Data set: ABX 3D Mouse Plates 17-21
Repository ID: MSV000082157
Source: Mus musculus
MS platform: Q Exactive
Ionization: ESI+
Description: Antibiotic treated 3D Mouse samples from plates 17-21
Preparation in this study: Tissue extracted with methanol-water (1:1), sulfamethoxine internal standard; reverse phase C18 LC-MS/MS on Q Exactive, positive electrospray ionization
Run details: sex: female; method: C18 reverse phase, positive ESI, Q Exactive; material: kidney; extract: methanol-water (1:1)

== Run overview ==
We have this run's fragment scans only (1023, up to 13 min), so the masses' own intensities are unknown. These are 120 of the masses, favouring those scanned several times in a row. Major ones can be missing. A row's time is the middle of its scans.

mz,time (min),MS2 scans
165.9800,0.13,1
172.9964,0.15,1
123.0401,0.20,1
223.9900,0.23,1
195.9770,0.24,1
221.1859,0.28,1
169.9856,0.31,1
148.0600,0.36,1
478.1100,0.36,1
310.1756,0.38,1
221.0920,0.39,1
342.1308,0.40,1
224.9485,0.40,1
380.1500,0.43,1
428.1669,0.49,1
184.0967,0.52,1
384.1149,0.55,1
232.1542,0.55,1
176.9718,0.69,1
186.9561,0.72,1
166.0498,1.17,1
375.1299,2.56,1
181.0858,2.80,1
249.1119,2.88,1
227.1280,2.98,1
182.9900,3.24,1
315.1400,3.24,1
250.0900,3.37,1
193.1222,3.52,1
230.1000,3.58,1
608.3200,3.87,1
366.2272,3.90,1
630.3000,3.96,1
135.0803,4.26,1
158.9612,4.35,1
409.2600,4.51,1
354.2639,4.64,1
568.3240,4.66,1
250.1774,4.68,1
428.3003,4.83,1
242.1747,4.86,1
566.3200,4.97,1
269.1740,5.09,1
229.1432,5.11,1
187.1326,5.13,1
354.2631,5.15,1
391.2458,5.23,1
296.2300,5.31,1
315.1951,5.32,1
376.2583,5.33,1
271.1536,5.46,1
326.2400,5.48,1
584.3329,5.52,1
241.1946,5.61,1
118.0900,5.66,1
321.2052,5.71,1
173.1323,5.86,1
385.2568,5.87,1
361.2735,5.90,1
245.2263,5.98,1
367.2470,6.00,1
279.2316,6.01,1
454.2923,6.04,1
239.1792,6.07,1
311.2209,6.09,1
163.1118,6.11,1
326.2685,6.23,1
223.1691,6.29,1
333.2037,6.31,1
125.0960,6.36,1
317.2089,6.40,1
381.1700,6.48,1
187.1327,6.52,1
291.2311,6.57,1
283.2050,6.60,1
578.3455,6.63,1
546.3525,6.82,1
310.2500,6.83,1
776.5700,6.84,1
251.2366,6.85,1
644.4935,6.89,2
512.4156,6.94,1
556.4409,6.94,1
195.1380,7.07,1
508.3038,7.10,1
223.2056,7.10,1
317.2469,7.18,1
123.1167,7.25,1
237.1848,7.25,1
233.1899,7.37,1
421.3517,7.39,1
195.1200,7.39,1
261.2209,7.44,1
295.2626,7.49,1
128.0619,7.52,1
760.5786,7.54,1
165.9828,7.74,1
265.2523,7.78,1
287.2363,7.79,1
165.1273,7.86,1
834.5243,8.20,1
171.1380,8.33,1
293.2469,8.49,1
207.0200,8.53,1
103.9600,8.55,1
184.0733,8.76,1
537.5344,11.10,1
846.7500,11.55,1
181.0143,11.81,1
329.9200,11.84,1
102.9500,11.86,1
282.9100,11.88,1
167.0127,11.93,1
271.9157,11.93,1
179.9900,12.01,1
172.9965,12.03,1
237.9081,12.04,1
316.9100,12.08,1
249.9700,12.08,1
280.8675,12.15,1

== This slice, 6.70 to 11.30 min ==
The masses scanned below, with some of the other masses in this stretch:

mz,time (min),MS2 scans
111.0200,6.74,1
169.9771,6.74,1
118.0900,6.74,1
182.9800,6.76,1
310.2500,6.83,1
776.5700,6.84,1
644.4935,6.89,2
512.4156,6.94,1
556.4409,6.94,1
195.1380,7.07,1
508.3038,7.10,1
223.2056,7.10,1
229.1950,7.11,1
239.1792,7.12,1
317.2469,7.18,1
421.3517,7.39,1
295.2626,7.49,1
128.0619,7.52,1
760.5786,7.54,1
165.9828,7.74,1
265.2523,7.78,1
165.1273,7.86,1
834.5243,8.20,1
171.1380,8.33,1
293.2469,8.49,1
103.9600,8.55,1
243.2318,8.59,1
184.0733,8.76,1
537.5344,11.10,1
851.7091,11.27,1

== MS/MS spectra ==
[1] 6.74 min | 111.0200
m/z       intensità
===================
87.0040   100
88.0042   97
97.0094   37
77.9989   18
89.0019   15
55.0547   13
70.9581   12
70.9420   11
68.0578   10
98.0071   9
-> No formula scored well. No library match.

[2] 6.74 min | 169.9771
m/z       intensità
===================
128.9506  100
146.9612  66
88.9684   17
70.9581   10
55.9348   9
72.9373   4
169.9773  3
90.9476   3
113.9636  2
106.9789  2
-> Likely inorganic or metal-containing ion. Confidence 0.80.

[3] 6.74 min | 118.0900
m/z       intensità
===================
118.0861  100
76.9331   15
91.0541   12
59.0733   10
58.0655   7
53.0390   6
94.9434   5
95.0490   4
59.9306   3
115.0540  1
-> No formula scored well. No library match.

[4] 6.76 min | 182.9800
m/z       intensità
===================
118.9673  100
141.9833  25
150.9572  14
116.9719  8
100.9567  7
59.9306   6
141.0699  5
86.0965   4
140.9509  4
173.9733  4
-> Likely inorganic or metal-containing ion. Confidence 0.80.

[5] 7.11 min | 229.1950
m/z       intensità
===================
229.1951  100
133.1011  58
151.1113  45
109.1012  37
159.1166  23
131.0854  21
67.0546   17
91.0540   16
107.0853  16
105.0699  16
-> Composition C17H25+; not identified further. Confidence 0.97.
Fragment ions:
229.1951: C17H25+ (precursor)
159.1166: C12H15+ (loss of C5H10)
133.1011: C10H13+ (loss of C7H12)
131.0854: C10H11+ (loss of C7H14)
109.1012: C8H13+ (loss of C9H12)
107.0853: C8H11+ (loss of C9H14)
105.0699: C8H9+ (loss of C9H16)
91.0540: C7H7+ (loss of C10H18)
67.0546: C5H7+ (loss of C12H18)
Ranked candidates for C17H26O [M+H-H2O]+:
C=CCCCCCC(O)C=CC#CC=CCCC (in silico) (18%)
none of these (82%)

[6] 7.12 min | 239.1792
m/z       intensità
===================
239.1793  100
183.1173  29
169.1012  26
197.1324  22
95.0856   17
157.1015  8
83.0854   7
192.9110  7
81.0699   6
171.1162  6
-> Composition C18H23+; not identified further. Confidence 1.00.
Fragment ions:
239.1793: C18H23+ (precursor)
197.1324: C15H17+ (loss of C3H6)
183.1173: C14H15+ (loss of C4H8)
171.1162: C13H15+ (loss of C5H8)
169.1012: C13H13+ (loss of C5H10)
157.1015: C12H13+ (loss of C6H10)
95.0856: C7H11+ (loss of C11H12)
83.0854: C6H11+ (loss of C12H12)
81.0699: C6H9+ (loss of C12H14)
Ranked candidates for C18H24O [M+H-H2O]+:
CC12CCCC1c1ccc3c(c1CC2)CCC(O)C3 (8%)
CC12CCc3c(ccc4c3CCCC4)C1CCC2O (8%)
none of these (84%)

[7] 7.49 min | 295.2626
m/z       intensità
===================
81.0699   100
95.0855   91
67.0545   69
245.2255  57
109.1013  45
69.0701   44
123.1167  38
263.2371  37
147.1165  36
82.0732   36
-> Composition C19H35O2+; not identified further. Confidence 1.00. Likely class: Fatty Acyls.
Fragment ions:
263.2371: C18H31O+ (loss of CH4O)
245.2255: C18H29+
147.1165: C11H15+
123.1167: C9H15+ (loss of C10H20O2)
109.1013: C8H13+ (loss of C11H22O2)
95.0855: C7H11+
81.0699: C6H9+
69.0701: C5H9+
67.0545: C5H7+

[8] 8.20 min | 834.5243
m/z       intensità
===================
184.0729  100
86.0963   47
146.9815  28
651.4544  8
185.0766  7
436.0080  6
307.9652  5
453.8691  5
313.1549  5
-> Composition C44H78NNaO10P+; not identified further. Confidence 0.93. Likely class: Glycerophospholipids. Another ion of the same compound would help confirm this.
Fragment ions:
146.9815: C2H5NaO4P+
86.0963: C5H12N+

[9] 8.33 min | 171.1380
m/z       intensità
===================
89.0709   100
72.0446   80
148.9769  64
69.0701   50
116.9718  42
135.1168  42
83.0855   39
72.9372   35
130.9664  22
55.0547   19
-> C10H19O2+; most likely C10H18O2 as [M+H]+. No structure assigned. Much of the strong signal is not assigned to this ion.

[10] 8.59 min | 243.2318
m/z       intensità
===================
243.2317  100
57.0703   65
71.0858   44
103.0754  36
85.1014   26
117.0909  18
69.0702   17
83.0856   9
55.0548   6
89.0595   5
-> C15H31O2+; most likely C15H30O2 as [M+H]+. No structure assigned. Confidence 0.99. Likely class: Fatty Acyls.
Fragment ions:
243.2317: C15H31O2+ (precursor)
117.0909: C6H13O2+ (loss of C9H18)
103.0754: C5H11O2+ (loss of C10H20)
85.1014: C6H13+ (loss of C9H18O2)
83.0856: C6H11+ (loss of C9H20O2)
71.0858: C5H11+ (loss of C10H20O2)
69.0702: C5H9+ (loss of C10H22O2)
57.0703: C4H9+ (loss of C11H22O2)
55.0548: C4H7+ (loss of C11H24O2)
Ranked candidates for C15H30O2 [M+H]+:
Methyl tetradecanoate, CCCCCCCCCCCCCC(=O)OC (10%)
none of these (90%)

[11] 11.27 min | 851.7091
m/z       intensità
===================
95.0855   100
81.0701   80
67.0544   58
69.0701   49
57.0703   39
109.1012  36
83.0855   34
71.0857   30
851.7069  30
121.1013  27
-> C53H96NaO6+; most likely C53H96O6 as [M+Na]+. No structure assigned. Confidence 0.92. Likely class: Glycerolipids.
Fragment ions:
851.7069: C53H96NaO6+ (precursor)
121.1013: C9H13+
109.1012: C8H13+
95.0855: C7H11+
83.0855: C6H11+
81.0701: C6H9+
71.0857: C5H11+
69.0701: C5H9+
67.0544: C5H7+
57.0703: C4H9+

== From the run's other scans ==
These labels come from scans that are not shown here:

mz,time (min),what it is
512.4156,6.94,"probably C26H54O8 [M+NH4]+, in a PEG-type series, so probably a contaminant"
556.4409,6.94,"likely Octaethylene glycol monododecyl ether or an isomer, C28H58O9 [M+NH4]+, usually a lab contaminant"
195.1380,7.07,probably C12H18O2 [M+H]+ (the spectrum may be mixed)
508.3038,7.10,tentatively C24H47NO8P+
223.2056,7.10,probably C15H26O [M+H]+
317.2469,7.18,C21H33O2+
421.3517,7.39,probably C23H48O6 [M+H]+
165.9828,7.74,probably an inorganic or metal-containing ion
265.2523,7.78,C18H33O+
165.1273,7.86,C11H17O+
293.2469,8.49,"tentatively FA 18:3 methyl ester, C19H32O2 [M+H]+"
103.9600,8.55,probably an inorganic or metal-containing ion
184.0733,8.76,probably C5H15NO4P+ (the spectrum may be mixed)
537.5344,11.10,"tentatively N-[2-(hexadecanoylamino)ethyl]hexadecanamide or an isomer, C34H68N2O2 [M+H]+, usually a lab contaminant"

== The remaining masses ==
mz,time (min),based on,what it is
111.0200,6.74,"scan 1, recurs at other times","unknown (perhaps background, or a peak's tail)"
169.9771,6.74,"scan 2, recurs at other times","probably an inorganic or metal-containing ion (perhaps background, or a peak's tail)"
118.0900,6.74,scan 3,unknown
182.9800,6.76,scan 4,probably an inorganic or metal-containing ion
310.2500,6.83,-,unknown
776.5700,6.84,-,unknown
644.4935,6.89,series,"likely a PEG-type polymer or detergent, in a series 44.026 Da apart in neutral mass"
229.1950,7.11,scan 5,C17H25+
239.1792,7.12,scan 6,C18H23+
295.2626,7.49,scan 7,C19H35O2+
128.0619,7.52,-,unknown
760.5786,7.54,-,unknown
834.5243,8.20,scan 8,probably C44H78NNaO10P+
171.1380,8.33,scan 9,probably C10H18O2 [M+H]+ (the spectrum may be mixed)
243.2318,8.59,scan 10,probably C15H30O2 [M+H]+
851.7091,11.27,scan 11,probably C53H96O6 [M+Na]+